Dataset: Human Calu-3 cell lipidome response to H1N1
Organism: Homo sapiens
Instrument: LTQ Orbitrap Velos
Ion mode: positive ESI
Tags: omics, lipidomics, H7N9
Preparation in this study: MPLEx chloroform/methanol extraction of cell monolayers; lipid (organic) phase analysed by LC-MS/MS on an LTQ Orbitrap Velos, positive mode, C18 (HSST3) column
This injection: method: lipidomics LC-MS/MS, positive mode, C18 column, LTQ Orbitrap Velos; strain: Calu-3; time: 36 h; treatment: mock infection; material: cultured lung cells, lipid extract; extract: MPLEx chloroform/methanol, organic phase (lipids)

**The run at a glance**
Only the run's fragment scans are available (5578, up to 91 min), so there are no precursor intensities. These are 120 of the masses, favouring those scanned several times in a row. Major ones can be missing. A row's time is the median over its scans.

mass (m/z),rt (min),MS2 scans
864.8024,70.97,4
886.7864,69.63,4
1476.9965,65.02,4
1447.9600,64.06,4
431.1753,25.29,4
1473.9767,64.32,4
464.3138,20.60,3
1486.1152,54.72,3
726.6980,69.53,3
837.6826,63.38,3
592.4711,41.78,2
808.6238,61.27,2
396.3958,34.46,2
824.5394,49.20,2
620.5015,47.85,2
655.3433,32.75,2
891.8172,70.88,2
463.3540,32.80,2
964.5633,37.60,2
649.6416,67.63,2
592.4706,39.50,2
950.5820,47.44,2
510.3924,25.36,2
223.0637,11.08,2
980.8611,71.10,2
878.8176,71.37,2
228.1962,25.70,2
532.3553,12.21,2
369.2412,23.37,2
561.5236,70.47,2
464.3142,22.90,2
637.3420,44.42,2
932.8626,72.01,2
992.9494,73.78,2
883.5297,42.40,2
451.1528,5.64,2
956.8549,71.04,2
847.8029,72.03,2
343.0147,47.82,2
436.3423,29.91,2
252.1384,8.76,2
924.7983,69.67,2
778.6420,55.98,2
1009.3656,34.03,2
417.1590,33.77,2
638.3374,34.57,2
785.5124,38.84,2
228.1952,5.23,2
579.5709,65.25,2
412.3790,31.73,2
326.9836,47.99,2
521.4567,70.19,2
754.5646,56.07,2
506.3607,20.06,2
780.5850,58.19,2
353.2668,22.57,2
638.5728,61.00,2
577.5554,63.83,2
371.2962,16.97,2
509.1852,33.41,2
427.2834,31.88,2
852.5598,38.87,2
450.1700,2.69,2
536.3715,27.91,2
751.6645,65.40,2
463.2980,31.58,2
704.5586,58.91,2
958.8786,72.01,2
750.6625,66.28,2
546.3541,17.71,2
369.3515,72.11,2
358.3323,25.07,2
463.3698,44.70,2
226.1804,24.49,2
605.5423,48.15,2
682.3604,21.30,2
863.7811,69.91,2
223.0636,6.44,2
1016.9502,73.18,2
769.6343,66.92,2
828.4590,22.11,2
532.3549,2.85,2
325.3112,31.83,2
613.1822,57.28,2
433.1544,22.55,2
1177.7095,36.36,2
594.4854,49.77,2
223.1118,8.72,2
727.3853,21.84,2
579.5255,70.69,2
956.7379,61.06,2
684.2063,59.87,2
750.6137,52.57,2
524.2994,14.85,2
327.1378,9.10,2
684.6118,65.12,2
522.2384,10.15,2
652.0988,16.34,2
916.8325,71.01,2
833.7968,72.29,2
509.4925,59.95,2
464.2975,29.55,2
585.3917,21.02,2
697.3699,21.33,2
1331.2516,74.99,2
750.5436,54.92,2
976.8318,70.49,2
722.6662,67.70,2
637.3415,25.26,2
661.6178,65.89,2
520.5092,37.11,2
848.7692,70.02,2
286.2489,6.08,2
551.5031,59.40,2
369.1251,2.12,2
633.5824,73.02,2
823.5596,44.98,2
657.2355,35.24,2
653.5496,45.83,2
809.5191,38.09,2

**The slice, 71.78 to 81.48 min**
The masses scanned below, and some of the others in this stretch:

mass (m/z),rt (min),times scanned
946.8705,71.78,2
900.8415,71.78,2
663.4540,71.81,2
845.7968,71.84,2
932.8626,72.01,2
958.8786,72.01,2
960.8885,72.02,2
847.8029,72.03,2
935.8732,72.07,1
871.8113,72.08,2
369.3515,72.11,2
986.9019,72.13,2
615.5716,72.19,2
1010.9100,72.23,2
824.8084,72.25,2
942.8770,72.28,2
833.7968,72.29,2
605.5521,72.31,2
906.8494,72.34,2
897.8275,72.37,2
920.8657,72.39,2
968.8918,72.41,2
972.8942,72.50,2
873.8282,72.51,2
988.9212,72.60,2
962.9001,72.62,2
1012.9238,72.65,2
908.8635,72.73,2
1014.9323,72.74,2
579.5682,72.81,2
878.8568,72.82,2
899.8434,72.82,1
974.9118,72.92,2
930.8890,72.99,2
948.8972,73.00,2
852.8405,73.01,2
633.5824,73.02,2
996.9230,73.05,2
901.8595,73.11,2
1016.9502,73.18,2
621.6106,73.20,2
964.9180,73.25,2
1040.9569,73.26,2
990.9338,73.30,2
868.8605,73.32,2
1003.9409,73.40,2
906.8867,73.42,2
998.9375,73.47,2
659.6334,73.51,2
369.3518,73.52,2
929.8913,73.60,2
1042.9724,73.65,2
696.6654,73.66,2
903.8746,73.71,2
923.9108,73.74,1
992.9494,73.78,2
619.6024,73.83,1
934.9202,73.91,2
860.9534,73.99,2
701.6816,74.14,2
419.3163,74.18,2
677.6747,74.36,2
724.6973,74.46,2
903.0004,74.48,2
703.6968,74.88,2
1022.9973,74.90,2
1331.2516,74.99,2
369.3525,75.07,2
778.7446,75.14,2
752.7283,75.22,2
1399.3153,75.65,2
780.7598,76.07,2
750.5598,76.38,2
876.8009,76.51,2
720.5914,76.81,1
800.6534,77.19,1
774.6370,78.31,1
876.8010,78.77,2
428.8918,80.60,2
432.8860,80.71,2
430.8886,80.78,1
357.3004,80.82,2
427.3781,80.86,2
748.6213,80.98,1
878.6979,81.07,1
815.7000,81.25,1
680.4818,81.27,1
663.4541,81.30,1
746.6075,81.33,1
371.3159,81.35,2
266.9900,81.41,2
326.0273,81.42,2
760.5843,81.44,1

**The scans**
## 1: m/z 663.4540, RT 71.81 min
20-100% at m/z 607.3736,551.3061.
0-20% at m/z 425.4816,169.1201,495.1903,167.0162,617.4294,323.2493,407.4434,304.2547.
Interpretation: The ion is C42H64O4P+. A better scan would help confirm this.

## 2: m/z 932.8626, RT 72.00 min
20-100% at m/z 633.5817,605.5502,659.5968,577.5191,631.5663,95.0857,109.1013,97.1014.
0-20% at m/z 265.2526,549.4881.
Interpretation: [M+NH4]+ of TG 56:2, C59H110O6 (rule-based lipid annotation).
Assigned peaks:
- 659.5968: C43H79O4+
- 633.5817: C41H77O4+
- 631.5663: C41H75O4+
- 605.5502: C39H73O4+
- 577.5191: C37H69O4+
- 549.4881: C35H65O4+
- 265.2526: C18H33O+
- 109.1013: C8H13+
- 97.1014: C7H13+
- 95.0857: C7H11+

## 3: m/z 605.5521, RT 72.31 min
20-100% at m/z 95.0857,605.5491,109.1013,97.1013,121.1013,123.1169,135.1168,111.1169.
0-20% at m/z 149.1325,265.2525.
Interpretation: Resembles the [M+H-H2O]+ spectrum of DG 34:1 (m/z 577.5190); the precursor differs by +C2H4. That gives C39H73O4+. Treat the relationship as a lead only.
Assigned peaks:
- 605.5491: C39H73O4+ (precursor)
- 265.2525: C18H33O+
- 149.1325: C11H17+
- 135.1168: C10H15+
- 123.1169: C9H15+
- 121.1013: C9H13+
- 111.1169: C8H15+
- 109.1013: C8H13+
- 97.1013: C7H13+
- 95.0857: C7H11+

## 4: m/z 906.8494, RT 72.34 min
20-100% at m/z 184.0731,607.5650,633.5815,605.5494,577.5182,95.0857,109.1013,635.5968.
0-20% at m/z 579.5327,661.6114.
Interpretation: Level 3: TG 54:1 | C57H108O6 | [M+NH4]+. Only the total of carbons and double bonds is known.
Assigned peaks:
- 661.6114: C43H81O4+
- 635.5968: C41H79O4+
- 633.5815: C41H77O4+
- 607.5650: C39H75O4+
- 605.5494: C39H73O4+
- 579.5327: C37H71O4+
- 577.5182: C37H69O4+
- 109.1013: C8H13+
- 95.0857: C7H11+

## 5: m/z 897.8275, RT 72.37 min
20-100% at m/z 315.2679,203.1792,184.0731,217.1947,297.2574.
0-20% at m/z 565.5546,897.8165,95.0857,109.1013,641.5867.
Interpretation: Ion C59H109O5+, likely [M+H]+ of C59H108O5; structure open.
Assigned peaks:
- 641.5867: C43H77O3+
- 565.5546: C37H73O3+
- 315.2679: C22H35O+
- 297.2574: C22H33+
- 217.1947: C16H25+
- 203.1792: C15H23+
- 109.1013: C8H13+
- 95.0857: C7H11+

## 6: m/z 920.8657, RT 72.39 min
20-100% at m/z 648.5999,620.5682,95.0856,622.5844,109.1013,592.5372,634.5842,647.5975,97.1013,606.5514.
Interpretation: Level 3: TG 55:1 | C58H110O6 | [M+NH4]+.
Assigned peaks:
- 647.5975: C42H79O4+
- 109.1013: C8H13+
- 97.1013: C7H13+
- 95.0856: C7H11+

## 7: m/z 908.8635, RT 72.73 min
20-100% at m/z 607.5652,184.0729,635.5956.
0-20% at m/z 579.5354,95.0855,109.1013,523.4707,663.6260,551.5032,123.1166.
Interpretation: Level 3: TG 54:0 | C57H110O6 | [M+NH4]+.
Assigned peaks:
- 663.6260: C43H83O4+
- 635.5956: C41H79O4+
- 607.5652: C39H75O4+
- 579.5354: C37H71O4+
- 551.5032: C35H67O4+
- 523.4707: C33H63O4+
- 123.1166: C9H15+
- 109.1013: C8H13+
- 95.0855: C7H11+

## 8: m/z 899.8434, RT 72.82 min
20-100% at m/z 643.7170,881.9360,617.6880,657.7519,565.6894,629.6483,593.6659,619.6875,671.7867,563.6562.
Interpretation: Best ion formula, uncertain: C59H111O5+.

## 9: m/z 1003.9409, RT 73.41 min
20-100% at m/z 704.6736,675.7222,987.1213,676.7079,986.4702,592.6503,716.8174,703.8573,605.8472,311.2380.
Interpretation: Best ion formula, uncertain: C64H124NO6+. The selected precursor is its M+1 isotope peak.

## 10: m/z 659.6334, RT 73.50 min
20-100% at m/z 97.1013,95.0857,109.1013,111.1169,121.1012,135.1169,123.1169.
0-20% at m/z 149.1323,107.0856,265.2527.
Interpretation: Candidate ion formulas, none certain: C44H83O3+ 0.82. Assuming C44H83O3+: fragments: 265.2527 C18H33O+, 149.1323 C11H17+, 135.1169 C10H15+, 123.1169 C9H15+, 121.1012 C9H13+, 111.1169 C8H15+, 109.1013 C8H13+, 107.0856 C8H11+, 97.1013 C7H13+, 95.0857 C7H11+.

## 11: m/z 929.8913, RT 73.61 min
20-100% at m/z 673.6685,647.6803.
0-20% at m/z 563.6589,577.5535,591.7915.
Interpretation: Best ion formula, uncertain: C61H117O5+. A better scan would help confirm this.

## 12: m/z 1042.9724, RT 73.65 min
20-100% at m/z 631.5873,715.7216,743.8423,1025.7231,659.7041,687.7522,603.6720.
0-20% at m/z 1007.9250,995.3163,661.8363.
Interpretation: Best ion formula, uncertain: C67H128NO6+.

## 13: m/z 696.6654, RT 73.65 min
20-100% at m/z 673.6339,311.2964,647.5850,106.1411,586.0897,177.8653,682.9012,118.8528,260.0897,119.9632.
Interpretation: Best ion formula, uncertain: C47H86NO2+. A better scan would help confirm this.

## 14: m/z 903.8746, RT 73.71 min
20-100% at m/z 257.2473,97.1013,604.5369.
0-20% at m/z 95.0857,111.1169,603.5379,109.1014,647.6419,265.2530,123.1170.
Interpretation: Best ion formula, uncertain: C59H115O5+.
Assigned peaks:
- 265.2530: C18H33O+
- 257.2473: C16H33O2+
- 123.1170: C9H15+
- 111.1169: C8H15+
- 109.1014: C8H13+
- 97.1013: C7H13+
- 95.0857: C7H11+

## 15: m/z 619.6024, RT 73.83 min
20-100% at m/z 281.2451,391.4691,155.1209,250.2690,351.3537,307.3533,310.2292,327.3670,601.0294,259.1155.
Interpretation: No annotation.

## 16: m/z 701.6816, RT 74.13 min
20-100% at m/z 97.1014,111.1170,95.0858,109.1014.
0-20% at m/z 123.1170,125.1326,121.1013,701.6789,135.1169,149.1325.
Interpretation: Candidate ion formulas, none certain: C47H89O3+ 0.89. If right, neutral C47H88O3, [M+H]+. Assuming C47H89O3+: assigned ions: 149.1325 C11H17+, 135.1169 C10H15+, 125.1326 C9H17+, 123.1170 C9H15+, 121.1013 C9H13+, 111.1170 C8H15+, 109.1014 C8H13+, 97.1014 C7H13+, 95.0858 C7H11+.

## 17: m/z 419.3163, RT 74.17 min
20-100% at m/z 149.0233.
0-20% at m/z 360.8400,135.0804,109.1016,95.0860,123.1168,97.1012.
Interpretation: Ion C26H43O4+, likely [M+H]+ of C26H42O4; structure open.
Assigned peaks:
- 149.0233: C8H5O3+
- 135.0804: C9H11O+
- 123.1168: C9H15+
- 109.1016: C8H13+
- 97.1012: C7H13+
- 95.0860: C7H11+

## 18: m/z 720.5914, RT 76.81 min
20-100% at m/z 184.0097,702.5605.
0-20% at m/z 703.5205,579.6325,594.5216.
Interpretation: Best ion formula, uncertain: C40H83NO7P+. A better scan would help confirm this. Much of the strong signal is not assigned to this ion.

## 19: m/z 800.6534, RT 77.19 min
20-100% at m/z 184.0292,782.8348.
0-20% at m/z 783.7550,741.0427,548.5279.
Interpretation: Best ion formula, uncertain: C46H91NO7P+.
Assigned peaks:
- 184.0292: C8H9O3P+•

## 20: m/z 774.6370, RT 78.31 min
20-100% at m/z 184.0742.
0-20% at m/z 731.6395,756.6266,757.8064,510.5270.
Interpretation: ether phosphatidylcholine; PC O-36:1; C44H88NO7P; [M+H]+.
Assigned peaks:
- 756.6266: C44H87NO6P+
- 510.5270: C33H68NO2+
- 184.0742: C5H15NO4P+

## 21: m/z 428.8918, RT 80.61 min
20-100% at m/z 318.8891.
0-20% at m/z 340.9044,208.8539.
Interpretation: The ion is C9H16Cl6O4P+. A better scan would help confirm this.

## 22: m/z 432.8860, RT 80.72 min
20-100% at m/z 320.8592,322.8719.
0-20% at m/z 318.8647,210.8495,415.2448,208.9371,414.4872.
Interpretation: Reads as inorganic or metal-containing ion. A better scan would help confirm this.

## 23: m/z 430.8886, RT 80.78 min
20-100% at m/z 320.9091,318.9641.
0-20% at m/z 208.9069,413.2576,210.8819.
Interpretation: Reads as inorganic or metal-containing ion.

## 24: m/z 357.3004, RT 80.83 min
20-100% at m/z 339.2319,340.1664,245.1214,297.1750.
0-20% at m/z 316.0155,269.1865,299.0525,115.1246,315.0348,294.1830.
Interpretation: Best ion formula, uncertain: C21H41O4+. A better scan would help confirm this.

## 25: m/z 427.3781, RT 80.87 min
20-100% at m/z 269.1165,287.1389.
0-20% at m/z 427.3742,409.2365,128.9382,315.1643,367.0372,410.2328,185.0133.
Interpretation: The ion is C26H51O4+. A better scan would help confirm this. Much of the strong signal is not assigned to this ion.

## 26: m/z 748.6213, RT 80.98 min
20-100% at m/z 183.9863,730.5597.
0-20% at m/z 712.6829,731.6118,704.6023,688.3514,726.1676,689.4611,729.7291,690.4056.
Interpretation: Best ion formula, uncertain: C42H87NO7P+. A better scan would help confirm this.

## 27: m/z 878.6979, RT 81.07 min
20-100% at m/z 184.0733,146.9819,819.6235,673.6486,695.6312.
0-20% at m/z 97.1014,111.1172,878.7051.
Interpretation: Precursor loses C3H9N to 819.6235. Small ions: 111.1172 C8H15+, 97.1014 C7H13+.

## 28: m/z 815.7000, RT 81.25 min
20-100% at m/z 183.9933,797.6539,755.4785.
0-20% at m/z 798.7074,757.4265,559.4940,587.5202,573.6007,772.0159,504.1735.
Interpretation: Best ion formula, uncertain: C47H96N2O6P+.

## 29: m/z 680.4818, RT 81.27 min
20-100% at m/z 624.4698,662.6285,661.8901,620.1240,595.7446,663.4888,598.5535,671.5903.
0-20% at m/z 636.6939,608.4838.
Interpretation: Best ion formula, uncertain: C42H67NO4P+. Another ion of the same compound would help confirm this.

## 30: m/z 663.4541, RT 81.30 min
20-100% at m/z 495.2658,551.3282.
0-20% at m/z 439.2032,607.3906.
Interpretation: [M+H]+ of C42H63O4P, probably Tris(2,4-di-tert-butylphenyl)phosphate, CC(C)(C)c1ccc(OP(=O)(Oc2ccc(C(C)(C)C)cc2C(C)(C)C)Oc2ccc(C(C)(C)C)cc2C(C)(C)C)c(C(C)(C)C)c1.
Chance of each structure for C42H63O4P [M+H]+:
- Tris(2,4-di-tert-butylphenyl)phosphate, CC(C)(C)c1ccc(OP(=O)(Oc2ccc(C(C)(C)C)cc2C(C)(C)C)Oc2ccc(C(C)(C)C)cc2C(C)(C)C)c(C(C)(C)C)c1, p=0.80
- tris(3,5-ditert-butylphenyl) phosphate, CC(C)(C)c1cc(OP(=O)(Oc2cc(C(C)(C)C)cc(C(C)(C)C)c2)Oc2cc(C(C)(C)C)cc(C(C)(C)C)c2)cc(C(C)(C)C)c1, p=0.04
- something else, p=0.16
Assigned peaks:
- 607.3906: C38H56O4P+
- 551.3282: C34H48O4P+
- 495.2658: C30H40O4P+
- 439.2032: C26H32O4P+

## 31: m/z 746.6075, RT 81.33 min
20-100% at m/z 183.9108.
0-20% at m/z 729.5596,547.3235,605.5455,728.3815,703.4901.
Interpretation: Best ion formula, uncertain: C42H85NO7P+. Much of the strong signal is not assigned to this ion.

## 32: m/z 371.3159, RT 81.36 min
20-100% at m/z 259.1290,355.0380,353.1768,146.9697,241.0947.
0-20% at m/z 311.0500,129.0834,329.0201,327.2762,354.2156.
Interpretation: The ion is C22H43O4+. A better scan would help confirm this. Much of the strong signal is not assigned to this ion.

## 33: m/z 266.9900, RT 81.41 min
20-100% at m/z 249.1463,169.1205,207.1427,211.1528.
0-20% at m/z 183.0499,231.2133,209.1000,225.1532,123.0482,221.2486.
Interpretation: Reads as inorganic or metal-containing ion. A better scan would help confirm this.

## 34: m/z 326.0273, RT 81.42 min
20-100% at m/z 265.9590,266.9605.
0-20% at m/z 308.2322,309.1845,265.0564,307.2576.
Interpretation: Reads as inorganic or metal-containing ion. A better scan would help confirm this.

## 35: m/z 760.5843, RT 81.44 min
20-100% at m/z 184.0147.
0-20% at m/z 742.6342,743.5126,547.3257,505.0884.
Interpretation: Best ion formula, uncertain: C42H83NO8P+.

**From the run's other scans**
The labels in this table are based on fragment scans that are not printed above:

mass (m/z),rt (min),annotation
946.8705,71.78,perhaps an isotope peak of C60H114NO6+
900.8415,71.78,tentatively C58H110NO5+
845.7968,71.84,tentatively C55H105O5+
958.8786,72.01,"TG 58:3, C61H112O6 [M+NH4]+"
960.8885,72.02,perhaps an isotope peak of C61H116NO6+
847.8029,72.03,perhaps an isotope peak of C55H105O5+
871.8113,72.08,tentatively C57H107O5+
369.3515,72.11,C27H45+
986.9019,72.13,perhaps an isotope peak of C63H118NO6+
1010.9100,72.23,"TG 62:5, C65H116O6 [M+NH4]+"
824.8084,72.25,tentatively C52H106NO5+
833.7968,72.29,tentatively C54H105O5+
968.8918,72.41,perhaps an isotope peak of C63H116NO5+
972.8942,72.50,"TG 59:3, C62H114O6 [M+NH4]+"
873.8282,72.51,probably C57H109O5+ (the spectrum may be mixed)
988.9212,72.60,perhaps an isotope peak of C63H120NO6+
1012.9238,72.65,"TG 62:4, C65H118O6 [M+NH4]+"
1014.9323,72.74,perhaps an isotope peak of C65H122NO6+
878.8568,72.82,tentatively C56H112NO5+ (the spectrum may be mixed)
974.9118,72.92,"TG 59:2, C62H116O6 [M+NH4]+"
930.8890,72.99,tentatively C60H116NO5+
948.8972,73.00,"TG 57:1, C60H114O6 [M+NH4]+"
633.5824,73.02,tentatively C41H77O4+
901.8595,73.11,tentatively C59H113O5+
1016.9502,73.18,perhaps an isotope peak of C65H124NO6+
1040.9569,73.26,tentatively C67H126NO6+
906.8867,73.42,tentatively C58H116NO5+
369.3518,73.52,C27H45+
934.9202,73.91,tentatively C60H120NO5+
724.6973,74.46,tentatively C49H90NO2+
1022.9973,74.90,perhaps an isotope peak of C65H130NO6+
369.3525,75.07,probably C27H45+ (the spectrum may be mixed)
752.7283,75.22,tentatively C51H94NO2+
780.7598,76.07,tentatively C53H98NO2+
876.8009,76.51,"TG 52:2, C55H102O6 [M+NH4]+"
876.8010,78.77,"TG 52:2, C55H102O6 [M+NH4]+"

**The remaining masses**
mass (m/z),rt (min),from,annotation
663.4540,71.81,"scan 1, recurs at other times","probably C42H64O4P+ (perhaps background, or a peak's tail)"
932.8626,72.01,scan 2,"TG 56:2, C59H110O6 [M+NH4]+"
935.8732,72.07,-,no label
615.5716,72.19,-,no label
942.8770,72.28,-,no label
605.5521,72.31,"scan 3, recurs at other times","C39H73O4+ (perhaps background, or a peak's tail)"
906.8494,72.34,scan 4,"TG 54:1, C57H108O6 [M+NH4]+"
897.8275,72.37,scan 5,probably C59H108O5 [M+H]+
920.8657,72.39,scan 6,"TG 55:1, C58H110O6 [M+NH4]+"
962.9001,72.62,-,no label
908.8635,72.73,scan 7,"TG 54:0, C57H110O6 [M+NH4]+"
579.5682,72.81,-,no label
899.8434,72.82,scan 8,tentatively C59H111O5+
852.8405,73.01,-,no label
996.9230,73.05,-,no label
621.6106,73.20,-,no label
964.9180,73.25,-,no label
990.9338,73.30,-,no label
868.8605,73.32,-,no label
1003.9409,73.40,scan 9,perhaps an isotope peak of C64H124NO6+
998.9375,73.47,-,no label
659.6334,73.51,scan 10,no label
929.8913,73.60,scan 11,tentatively C61H117O5+
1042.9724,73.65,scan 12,tentatively C67H128NO6+
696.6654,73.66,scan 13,tentatively C47H86NO2+
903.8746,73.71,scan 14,tentatively C59H115O5+
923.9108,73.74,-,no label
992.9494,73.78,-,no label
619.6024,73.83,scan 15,no label
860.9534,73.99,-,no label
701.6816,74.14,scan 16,no label
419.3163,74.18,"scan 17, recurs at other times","probably C26H42O4 [M+H]+ (perhaps background, or a peak's tail)"
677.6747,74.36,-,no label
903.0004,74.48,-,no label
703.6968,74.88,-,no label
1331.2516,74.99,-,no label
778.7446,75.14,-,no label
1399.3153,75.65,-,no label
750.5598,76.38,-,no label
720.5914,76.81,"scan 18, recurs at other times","tentatively C40H83NO7P+ (the spectrum may be mixed) (perhaps background, or a peak's tail)"
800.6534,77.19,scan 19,tentatively C46H91NO7P+
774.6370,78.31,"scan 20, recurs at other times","PC O-36:1, C44H88NO7P [M+H]+ (perhaps background, or a peak's tail)"
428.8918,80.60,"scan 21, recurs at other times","probably C9H16Cl6O4P+ (perhaps background, or a peak's tail)"
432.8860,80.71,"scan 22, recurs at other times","probably an inorganic or metal-containing ion (perhaps background, or a peak's tail)"
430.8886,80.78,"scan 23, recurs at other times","probably an inorganic or metal-containing ion (perhaps background, or a peak's tail)"
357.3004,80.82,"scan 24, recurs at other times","tentatively C21H41O4+ (perhaps background, or a peak's tail)"
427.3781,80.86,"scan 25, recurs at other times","probably C26H51O4+ (the spectrum may be mixed) (perhaps background, or a peak's tail)"
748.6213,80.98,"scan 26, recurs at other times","tentatively C42H87NO7P+ (perhaps background, or a peak's tail)"
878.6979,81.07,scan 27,no label
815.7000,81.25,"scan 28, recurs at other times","tentatively C47H96N2O6P+ (perhaps background, or a peak's tail)"
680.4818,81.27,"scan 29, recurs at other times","tentatively C42H67NO4P+ (perhaps background, or a peak's tail)"
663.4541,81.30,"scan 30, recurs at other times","likely Tris(2,4-di-tert-butylphenyl)phosphate, C42H63O4P [M+H]+, usually a lab contaminant (perhaps background, or a peak's tail)"
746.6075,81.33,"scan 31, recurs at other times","tentatively C42H85NO7P+ (the spectrum may be mixed) (perhaps background, or a peak's tail)"
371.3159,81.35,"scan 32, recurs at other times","probably C22H43O4+ (the spectrum may be mixed) (perhaps background, or a peak's tail)"
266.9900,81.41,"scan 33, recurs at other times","probably an inorganic or metal-containing ion (perhaps background, or a peak's tail)"
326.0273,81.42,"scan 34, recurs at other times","probably an inorganic or metal-containing ion (perhaps background, or a peak's tail)"
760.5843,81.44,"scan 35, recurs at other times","tentatively C42H83NO8P+ (perhaps background, or a peak's tail)"